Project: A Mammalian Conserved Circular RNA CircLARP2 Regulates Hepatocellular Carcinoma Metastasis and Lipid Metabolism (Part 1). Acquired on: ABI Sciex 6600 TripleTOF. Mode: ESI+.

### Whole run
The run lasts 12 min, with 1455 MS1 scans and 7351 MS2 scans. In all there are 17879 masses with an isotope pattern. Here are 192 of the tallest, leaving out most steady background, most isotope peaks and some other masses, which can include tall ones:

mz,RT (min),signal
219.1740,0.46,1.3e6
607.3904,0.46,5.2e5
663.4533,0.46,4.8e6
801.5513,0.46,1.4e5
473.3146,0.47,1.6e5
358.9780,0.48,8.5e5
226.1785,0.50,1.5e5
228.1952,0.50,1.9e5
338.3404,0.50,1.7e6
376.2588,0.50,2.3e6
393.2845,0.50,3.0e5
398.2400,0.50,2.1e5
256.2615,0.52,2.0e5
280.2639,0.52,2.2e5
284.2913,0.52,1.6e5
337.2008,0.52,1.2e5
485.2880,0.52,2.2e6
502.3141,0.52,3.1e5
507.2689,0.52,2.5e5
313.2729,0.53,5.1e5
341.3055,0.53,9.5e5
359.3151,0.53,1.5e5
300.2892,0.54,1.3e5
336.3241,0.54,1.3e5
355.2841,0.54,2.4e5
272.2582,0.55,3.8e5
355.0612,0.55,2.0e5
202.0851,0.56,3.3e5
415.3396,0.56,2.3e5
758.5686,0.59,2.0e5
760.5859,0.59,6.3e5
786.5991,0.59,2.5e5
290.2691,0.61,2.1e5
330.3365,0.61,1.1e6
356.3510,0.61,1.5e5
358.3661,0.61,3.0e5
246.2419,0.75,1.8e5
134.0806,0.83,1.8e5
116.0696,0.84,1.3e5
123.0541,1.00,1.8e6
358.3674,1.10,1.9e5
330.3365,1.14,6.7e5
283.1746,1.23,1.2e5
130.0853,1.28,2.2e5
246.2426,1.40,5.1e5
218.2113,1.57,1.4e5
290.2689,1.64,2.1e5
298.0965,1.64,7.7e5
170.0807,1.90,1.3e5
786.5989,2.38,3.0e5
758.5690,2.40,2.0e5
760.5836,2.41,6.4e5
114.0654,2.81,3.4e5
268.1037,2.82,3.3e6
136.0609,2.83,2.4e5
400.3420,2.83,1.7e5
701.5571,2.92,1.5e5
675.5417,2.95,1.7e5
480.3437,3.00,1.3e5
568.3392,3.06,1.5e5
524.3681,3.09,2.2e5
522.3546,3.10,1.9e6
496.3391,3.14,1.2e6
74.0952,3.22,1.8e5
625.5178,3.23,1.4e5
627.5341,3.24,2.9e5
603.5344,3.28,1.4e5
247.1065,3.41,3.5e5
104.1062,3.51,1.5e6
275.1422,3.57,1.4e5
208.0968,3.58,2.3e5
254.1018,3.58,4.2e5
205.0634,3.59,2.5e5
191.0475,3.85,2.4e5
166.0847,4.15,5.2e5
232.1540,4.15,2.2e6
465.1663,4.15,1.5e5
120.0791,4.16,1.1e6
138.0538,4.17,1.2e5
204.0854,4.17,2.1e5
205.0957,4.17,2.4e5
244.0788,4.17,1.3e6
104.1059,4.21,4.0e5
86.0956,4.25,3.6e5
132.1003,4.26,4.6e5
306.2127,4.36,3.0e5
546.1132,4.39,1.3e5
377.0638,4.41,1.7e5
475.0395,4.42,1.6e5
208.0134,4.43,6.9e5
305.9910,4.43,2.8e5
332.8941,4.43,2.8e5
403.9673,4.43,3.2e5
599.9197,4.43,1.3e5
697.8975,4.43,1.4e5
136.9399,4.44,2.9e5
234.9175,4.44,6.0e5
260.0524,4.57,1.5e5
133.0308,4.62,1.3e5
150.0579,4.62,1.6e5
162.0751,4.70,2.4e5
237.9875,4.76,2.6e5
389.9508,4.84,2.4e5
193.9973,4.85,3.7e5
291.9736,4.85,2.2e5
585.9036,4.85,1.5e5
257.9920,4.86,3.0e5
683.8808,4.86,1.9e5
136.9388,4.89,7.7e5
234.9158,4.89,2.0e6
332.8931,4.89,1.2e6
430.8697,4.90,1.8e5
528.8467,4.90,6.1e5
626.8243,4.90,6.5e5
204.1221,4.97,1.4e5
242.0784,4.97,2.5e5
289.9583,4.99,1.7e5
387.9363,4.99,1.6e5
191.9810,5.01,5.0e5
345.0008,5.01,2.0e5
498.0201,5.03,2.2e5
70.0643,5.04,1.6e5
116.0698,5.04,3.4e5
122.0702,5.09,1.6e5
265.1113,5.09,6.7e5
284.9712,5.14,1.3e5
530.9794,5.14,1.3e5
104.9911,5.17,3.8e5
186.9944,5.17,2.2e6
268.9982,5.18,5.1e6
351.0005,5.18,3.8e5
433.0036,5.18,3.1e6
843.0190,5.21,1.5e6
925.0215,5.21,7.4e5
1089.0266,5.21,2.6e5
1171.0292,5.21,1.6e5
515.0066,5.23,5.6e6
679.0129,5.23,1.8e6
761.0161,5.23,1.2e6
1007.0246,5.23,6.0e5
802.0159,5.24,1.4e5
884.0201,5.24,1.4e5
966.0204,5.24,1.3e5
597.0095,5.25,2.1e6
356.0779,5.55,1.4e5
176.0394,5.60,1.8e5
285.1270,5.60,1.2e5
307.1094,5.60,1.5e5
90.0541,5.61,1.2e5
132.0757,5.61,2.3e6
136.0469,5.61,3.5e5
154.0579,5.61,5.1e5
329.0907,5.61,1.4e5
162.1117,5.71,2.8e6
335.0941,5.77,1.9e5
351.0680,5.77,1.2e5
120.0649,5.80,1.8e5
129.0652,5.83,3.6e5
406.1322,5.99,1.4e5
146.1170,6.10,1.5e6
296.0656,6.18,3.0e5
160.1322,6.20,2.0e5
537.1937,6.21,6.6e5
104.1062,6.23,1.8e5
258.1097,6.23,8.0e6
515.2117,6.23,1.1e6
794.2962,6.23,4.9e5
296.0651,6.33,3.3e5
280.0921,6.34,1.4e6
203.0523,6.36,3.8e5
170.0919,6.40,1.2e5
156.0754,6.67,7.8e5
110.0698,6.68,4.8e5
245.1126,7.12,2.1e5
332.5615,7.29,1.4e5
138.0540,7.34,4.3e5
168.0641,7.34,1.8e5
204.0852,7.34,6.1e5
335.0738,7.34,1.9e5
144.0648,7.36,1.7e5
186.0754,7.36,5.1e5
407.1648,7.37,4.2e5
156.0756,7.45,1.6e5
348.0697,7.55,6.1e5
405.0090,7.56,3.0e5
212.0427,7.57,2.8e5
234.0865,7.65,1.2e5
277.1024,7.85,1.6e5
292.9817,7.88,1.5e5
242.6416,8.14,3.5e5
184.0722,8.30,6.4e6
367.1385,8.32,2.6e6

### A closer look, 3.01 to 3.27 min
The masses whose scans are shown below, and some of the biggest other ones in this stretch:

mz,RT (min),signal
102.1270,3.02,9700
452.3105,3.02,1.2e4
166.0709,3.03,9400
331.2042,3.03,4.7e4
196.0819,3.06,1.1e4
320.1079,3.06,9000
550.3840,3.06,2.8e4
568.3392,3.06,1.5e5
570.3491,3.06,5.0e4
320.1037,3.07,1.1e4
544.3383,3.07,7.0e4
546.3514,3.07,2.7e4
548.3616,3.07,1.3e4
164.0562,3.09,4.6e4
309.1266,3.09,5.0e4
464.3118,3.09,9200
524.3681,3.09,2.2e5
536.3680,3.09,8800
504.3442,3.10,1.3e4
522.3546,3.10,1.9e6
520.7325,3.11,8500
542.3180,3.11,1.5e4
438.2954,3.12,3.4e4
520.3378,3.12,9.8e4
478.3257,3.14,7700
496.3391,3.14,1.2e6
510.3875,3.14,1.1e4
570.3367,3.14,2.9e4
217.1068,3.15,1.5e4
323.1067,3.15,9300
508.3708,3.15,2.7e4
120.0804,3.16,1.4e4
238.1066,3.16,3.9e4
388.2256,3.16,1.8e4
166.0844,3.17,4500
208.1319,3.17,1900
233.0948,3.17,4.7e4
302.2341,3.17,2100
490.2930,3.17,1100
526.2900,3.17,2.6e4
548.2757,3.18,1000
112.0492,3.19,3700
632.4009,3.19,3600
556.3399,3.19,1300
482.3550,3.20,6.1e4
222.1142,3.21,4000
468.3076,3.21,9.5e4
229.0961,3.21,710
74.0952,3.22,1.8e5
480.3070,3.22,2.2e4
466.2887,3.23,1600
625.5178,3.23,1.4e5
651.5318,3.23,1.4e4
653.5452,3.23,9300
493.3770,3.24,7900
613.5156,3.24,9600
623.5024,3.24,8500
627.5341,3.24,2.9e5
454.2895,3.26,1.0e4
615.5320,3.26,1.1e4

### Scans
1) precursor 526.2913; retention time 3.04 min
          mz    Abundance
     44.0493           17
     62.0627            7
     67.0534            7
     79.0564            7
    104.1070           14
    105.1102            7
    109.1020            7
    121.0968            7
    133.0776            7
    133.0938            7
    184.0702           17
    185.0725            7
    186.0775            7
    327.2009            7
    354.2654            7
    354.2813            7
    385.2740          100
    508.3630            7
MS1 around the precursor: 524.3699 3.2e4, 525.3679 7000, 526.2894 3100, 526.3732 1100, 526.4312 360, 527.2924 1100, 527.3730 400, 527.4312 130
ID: Composition C27H45NO7P+; not identified further. Class: Glycerophospholipids.
Peak assignments:
  385.2740: C25H37O3+ (loss of C2H8NO4P)
  354.2813: C24H36NO+ (loss of C3H9O6P)
  354.2654: C20H36NO4+ (loss of C7H9O3P)
  109.1020: C8H13+
  104.1070: C5H14NO+
  67.0534: C5H7+
  44.0493: C2H6N+

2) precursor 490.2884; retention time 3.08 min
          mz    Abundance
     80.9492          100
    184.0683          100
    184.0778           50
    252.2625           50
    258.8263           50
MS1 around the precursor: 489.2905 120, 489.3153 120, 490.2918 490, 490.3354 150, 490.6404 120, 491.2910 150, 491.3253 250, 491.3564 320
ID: Composition C22H46NNaO7P+; not identified further. Another ion of the same compound would help confirm this. Much of the strong signal is not assigned to this ion. The spectrum may be mixed.

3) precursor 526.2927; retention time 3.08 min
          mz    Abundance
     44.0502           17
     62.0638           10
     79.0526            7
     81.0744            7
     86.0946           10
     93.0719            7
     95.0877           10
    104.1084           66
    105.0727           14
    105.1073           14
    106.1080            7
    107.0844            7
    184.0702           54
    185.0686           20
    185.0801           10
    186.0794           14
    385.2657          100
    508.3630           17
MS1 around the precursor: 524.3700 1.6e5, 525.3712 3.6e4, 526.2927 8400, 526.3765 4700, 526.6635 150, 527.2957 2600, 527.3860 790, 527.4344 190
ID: Composition C27H45NO7P+; not identified further. This scan alone may not settle the call.

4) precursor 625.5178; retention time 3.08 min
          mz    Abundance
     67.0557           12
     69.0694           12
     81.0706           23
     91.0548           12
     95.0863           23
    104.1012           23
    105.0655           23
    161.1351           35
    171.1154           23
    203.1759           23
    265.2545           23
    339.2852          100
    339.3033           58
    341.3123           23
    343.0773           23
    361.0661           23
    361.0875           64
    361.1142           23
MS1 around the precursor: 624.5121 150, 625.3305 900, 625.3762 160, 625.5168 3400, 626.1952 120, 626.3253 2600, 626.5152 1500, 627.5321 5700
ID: Tentative composition C41H69O4+. This scan alone may not settle the call.

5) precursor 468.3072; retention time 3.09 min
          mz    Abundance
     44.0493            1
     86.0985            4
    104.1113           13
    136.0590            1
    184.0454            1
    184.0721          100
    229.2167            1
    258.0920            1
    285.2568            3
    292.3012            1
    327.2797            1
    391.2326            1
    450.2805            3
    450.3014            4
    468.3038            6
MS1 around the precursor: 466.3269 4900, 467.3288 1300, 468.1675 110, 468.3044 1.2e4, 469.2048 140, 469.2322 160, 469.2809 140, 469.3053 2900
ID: Composition C22H47NO7P+; not identified further. Class: Glycerophospholipids.
Peak assignments:
  468.3038: precursor
  184.0721: C5H15NO4P+

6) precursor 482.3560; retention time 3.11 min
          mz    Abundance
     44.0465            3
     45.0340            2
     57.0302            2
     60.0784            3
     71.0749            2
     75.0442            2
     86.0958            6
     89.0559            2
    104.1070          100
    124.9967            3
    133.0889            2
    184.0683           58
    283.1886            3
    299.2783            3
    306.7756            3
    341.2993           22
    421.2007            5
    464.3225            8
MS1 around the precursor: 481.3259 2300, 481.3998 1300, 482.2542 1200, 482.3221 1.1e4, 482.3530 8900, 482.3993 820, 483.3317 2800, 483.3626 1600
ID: Likely the lipid LPC O-16:0 (C24H52NO6P, [M+H]+). This scan alone may not settle the call. The spectrum may be mixed.
Peak assignments:
  104.1070: C5H14NO+
  86.0958: C5H12N+

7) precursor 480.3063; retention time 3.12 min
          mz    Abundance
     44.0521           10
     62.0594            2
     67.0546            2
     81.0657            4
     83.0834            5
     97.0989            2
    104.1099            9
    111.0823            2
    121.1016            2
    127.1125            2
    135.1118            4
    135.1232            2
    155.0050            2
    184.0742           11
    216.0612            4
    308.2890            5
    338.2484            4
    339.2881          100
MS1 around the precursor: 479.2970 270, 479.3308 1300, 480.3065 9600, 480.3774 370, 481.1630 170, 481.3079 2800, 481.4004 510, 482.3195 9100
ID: Composition C23H47NO7P+; not identified further. Class: Glycerophospholipids. This scan alone may not settle the call.
Peak assignments:
  339.2881: C21H39O3+ (loss of C2H8NO4P)

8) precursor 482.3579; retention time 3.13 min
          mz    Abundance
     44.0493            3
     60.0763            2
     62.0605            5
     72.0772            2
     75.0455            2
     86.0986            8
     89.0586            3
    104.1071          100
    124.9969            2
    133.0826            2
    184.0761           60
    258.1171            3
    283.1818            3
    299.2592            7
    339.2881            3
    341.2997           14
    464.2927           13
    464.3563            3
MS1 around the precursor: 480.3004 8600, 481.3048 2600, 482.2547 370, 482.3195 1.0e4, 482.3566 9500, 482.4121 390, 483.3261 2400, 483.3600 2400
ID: Likely the lipid LPC O-16:0 (C24H52NO6P, [M+H]+). The spectrum may be mixed.
Peak assignments:
  299.2592: C18H35O3+
  104.1071: C5H14NO+
  62.0605: C2H8NO+

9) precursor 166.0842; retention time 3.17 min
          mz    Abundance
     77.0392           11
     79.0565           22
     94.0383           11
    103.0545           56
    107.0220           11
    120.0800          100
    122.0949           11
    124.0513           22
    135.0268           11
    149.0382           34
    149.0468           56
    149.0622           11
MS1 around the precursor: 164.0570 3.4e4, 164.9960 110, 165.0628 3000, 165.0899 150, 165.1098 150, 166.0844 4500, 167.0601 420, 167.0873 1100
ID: C9H12NO2+; most likely C9H11NO2 as [M+H]+. No structure assigned.
Candidates, with the chance of each:
  0.20 Phenylalanine, NC(Cc1ccccc1)C(=O)O as [M+H]+
  0.03 Cinnamic acid, O=C(O)C=Cc1ccccc1 as [M+NH4]+
  0.77 none of these
Peak assignments:
  122.0949: C8H12N+ (loss of CO2)
  120.0800: C8H10N+ (loss of CH2O2)
  103.0545: C8H7+ (loss of CH5NO2)
  77.0392: C6H5+ (loss of C3H7NO2)

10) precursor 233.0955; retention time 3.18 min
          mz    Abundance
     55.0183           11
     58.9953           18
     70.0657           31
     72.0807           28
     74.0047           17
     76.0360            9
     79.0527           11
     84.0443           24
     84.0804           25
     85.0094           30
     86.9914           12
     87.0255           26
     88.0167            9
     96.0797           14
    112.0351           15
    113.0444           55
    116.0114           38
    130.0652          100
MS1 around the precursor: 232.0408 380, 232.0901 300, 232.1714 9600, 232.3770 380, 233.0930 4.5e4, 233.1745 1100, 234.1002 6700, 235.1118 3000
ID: C9H17N2O3S+; most likely C9H16N2O3S as [M+H]+. No structure assigned. Class: Carboxylic acids and derivatives.
Candidates for C9H16N2O3S [M+H]+, with the chance of each:
  0.11 CCCC1NC(C(=O)NCC(=O)O)CS1 (in silico)
  0.04 CC(C)C1NC(C(=O)NCC(=O)O)CS1 (in silico)
  0.85 none of these
Peak assignments:
  130.0652: C9H8N+
  96.0797: C6H10N+ (loss of C3H7NO3S)
  87.0255: C4H7S+ (loss of C5H10N2O3)
  85.0094: C4H5S+ (loss of C5H12N2O3)
  84.0804: C5H10N+ (loss of C4H7NO3S)
  84.0443: C4H6NO+ (loss of C5H11NO2S)
  79.0527: C6H7+ (loss of C3H10N2O3S)
  74.0047: C2H4NS+ (loss of C7H13NO3)
  72.0807: C4H10N+ (loss of C5H7NO3S)
  70.0657: C4H8N+ (loss of C5H9NO3S)
  58.9953: C2H3S+ (loss of C7H14N2O3)
  55.0183: C3H3O+ (loss of C6H14N2O2S)

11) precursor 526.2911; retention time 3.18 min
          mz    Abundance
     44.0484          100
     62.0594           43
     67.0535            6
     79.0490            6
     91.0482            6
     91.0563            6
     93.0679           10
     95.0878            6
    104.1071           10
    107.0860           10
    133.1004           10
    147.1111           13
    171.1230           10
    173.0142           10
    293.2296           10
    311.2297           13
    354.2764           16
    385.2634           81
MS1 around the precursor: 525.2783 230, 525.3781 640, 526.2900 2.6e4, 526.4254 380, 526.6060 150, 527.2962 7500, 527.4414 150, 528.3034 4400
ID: Tentative composition C27H45NO7P+.
Candidates for C27H44NO7P [M+H]+, with the chance of each:
  0.14 GP-NAE 22:6, CCC=CCC=CCC=CCC=CCC=CCC=CCCC(=O)NCCOP(=O)(O)OCC(O)CO
  0.03 C=C(C)C1(OC(=O)CC)C(O)CC2C3CC=C4CC(OP(=O)(O)OCCN)CCC4(C)C3CCC21C
  0.83 none of these
Peak assignments:
  133.1004: C10H13+
  107.0860: C8H11+
  104.1071: C5H14NO+
  67.0535: C5H7+
  62.0594: C2H8NO+
  44.0484: C2H6N+

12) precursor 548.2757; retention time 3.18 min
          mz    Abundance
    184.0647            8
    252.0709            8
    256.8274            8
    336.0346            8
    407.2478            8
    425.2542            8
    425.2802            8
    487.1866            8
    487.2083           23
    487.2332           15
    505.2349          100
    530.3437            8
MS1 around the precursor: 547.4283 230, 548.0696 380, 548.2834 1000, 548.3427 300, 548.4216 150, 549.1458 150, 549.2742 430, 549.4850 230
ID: A weak lead: LPE 22:6, C27H44NO7P, [M+Na]+. Another ion of the same compound would help confirm this.
Peak assignments:
  505.2349: C25H39NaO7P+ (loss of C2H5N)

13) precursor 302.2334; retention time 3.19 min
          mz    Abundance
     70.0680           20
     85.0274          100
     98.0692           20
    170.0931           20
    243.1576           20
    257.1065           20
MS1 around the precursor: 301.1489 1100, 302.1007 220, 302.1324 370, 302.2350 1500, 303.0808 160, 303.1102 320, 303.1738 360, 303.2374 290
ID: Tentative composition C16H32NO4+. This scan alone may not settle the call.
Peak assignments:
  243.1576: C13H23O4+ (loss of C3H9N)
  85.0274: C4H5O2+

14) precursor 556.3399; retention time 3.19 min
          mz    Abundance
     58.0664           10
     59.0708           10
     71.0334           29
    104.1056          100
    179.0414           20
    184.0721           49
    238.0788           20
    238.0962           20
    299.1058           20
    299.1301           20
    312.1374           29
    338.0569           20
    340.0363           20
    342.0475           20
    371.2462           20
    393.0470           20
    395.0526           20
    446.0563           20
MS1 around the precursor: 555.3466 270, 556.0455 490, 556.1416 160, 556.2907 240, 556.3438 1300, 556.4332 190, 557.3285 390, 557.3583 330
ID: Tentative composition C27H52NNaO7P+. Another ion of the same compound would help confirm this. The spectrum may be mixed.

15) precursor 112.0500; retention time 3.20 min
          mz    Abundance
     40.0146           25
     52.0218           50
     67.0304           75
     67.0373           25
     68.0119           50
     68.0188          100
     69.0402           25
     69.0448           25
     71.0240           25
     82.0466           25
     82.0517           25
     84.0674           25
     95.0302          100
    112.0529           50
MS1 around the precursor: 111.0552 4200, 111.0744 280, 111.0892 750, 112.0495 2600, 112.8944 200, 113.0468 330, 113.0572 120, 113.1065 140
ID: Neutral losses: HNCO to 69.0448. Small ions: 71.0240 C2H3N2O+, 69.0448 C3H5N2+, 68.0119 C3H2NO+, 67.0304 C3H3N2+.

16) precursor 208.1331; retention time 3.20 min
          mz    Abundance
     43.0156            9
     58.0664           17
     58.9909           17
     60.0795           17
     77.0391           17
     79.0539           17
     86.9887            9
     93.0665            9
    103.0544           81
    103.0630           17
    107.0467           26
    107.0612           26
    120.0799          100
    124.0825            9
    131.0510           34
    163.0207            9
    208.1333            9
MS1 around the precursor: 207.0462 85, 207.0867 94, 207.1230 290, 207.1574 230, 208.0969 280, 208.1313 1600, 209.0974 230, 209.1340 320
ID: Composition C12H18NO2+; not identified further.
Peak assignments:
  208.1333: precursor
  120.0799: C8H10N+ (loss of C4H8O2)
  103.0544: C8H7+ (loss of C4H11NO2)
  79.0539: C6H7+ (loss of C6H11NO2)
  77.0391: C6H5+ (loss of C6H13NO2)
  60.0795: C3H10N+ (loss of C9H8O2)
  58.0664: C3H8N+ (loss of C9H10O2)

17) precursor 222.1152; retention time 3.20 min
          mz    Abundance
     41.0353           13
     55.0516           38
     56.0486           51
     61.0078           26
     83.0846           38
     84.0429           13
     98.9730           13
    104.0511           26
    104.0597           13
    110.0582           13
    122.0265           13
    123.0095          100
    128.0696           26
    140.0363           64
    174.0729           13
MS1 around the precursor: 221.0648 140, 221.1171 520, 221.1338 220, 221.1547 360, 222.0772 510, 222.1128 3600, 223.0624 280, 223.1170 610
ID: Tentatively CAPS, O=S(=O)(O)CCCNC1CCCCC1 (C9H19NO3S, [M+H]+).
Candidates for C9H19NO3S [M+H]+, with the chance of each:
  0.54 CAPS, O=S(=O)(O)CCCNC1CCCCC1
  0.46 none of these
Peak assignments:
  140.0363: C3H10NO3S+ (loss of C6H10)
  128.0696: C6H10NO2+
  123.0095: C3H7O3S+ (loss of C6H13N)
  122.0265: C3H8NO2S+ (loss of C6H12O)
  84.0429: C4H6NO+
  83.0846: C6H11+ (loss of C3H9NO3S)
  56.0486: C3H6N+ (loss of C6H14O3S)

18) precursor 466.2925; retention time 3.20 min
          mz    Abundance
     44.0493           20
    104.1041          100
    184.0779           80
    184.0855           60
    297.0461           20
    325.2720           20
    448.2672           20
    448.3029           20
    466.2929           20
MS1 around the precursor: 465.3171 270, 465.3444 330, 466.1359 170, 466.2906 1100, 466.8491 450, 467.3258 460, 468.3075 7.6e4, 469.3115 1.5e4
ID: Tentative composition C22H45NO7P+. Much of the strong signal is not assigned to this ion. The spectrum may be mixed.

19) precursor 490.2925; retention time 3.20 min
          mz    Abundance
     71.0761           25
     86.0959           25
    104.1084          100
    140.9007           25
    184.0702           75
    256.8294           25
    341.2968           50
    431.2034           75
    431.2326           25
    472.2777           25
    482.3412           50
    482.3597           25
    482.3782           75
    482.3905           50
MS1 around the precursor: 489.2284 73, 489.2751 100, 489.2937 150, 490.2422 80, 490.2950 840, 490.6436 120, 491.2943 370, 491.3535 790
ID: Tentative composition C22H46NNaO7P+. Another ion of the same compound would help confirm this.

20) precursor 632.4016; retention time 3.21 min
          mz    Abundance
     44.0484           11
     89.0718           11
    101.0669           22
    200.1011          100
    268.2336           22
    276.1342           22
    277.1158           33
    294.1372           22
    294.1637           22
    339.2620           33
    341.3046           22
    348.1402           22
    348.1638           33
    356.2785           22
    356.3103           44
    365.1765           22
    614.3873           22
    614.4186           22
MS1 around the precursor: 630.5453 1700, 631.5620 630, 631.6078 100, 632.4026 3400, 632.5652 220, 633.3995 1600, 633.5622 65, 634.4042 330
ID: Neutral losses: H2O to 614.3873. Small ions: 89.0718 C3H9N2O+, 44.0484 C2H6N+.

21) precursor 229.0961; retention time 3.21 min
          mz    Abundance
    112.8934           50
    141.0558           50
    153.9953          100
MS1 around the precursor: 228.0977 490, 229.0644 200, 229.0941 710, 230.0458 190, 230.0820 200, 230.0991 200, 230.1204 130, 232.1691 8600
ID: Composition C13H13N2O2+; not identified further. This scan alone may not settle the call. Much of the strong signal is not assigned to this ion.

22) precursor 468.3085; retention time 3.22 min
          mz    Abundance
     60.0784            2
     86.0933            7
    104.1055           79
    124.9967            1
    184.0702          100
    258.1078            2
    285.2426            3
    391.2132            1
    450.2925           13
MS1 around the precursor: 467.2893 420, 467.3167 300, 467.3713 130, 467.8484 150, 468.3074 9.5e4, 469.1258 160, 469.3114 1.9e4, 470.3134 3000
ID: [M]+ of LPC 14:0, C22H47NO7P; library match, given at the level the spectrum supports. Class: lysophosphatidylcholine.
Peak assignments:
  285.2426: C17H33O3+ (loss of C5H14NO4P)
  258.1078: C8H21NO6P+
  104.1055: C5H14NO+

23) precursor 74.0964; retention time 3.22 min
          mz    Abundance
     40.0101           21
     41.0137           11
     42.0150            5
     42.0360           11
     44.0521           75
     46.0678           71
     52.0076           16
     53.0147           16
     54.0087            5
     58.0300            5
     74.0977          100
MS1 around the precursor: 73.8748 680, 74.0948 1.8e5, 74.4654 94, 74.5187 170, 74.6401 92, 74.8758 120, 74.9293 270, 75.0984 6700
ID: Tentative composition C4H12N+. Much of the strong signal is not assigned to this ion.

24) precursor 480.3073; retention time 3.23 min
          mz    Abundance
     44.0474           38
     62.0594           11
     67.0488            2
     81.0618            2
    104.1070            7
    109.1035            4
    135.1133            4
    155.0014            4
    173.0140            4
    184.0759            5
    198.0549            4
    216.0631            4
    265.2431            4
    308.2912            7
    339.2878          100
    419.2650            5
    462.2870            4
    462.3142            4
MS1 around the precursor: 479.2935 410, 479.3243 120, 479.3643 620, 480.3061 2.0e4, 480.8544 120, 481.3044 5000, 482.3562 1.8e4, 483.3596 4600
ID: Composition C23H47NO7P+; not identified further. Class: Glycerophospholipids.
Peak assignments:
  339.2878: C21H39O3+ (loss of C2H8NO4P)
  308.2912: C20H38NO+ (loss of C3H9O6P)
  184.0759: C12H10NO+
  104.1070: C5H14NO+
  62.0594: C2H8NO+

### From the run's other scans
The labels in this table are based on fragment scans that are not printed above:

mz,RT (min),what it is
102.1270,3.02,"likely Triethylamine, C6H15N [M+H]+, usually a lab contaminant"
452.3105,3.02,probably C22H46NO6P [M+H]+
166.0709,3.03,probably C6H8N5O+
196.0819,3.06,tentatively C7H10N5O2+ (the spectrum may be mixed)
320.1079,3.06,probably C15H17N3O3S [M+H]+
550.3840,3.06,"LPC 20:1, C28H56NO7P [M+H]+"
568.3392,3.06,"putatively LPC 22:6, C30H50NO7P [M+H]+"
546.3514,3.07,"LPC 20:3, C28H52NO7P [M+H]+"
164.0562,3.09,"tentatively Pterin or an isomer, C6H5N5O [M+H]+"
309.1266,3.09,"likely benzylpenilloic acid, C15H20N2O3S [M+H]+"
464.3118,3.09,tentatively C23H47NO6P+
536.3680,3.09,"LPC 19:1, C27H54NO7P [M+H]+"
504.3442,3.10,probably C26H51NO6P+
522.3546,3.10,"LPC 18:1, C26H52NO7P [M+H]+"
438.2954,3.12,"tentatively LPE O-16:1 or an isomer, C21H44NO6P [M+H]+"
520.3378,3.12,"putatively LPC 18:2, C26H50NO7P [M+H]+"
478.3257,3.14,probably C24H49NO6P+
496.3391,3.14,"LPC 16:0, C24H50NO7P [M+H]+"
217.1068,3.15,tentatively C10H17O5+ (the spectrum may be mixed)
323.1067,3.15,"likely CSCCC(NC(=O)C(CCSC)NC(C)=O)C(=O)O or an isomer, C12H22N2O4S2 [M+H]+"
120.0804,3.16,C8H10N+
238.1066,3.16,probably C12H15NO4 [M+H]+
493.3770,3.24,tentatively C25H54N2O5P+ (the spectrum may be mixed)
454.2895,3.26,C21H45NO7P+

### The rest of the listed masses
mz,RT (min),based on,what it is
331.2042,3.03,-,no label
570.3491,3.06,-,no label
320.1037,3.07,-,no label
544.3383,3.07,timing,probably [M+Na]+ of the molecule that gives 522.3546 (LPC 18:1)
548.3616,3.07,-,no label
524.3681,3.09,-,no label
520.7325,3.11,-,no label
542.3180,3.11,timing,probably [M+Na]+ of the molecule that gives 520.3378 (putatively LPC 18:2)
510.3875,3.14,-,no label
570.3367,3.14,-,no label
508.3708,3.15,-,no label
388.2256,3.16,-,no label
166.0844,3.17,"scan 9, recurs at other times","probably C9H11NO2 [M+H]+ (perhaps background, or a peak's tail)"
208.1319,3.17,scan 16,C12H18NO2+
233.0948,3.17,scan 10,probably C9H16N2O3S [M+H]+
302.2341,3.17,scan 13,tentatively C16H32NO4+
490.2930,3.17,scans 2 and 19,probably C22H46NNaO7P+ (the spectrum may be mixed)
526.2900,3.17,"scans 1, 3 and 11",C27H45NO7P+
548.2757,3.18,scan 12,"tentatively LPE 22:6, C27H44NO7P [M+Na]+"
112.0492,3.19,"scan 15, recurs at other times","no label (perhaps background, or a peak's tail)"
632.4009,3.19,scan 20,no label
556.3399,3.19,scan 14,tentatively C27H52NNaO7P+ (the spectrum may be mixed)
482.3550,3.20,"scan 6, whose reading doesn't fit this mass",no label
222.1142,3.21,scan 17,"tentatively CAPS, C9H19NO3S [M+H]+, usually a lab contaminant"
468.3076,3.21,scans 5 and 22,"putatively LPC 14:0, C22H47NO7P [M]+"
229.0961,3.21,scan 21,probably C13H13N2O2+ (the spectrum may be mixed)
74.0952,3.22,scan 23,tentatively C4H12N+ (the spectrum may be mixed)
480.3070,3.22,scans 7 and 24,probably C23H47NO7P+
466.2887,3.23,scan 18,tentatively C22H45NO7P+ (the spectrum may be mixed)
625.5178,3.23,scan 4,tentatively C41H69O4+
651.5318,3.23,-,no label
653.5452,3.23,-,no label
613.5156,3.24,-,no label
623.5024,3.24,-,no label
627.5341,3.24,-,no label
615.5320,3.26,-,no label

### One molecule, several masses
- At 3.10 min, 2 masses probably come from one molecule, LPC 18:1 (C26H52NO7P): 522.3546 [M+H]+ and 544.3383 [M+Na]+.
- At 3.12 min, 2 masses probably come from one molecule, putatively LPC 18:2 (C26H50NO7P): 520.3378 [M+H]+ and 542.3180 [M+Na]+.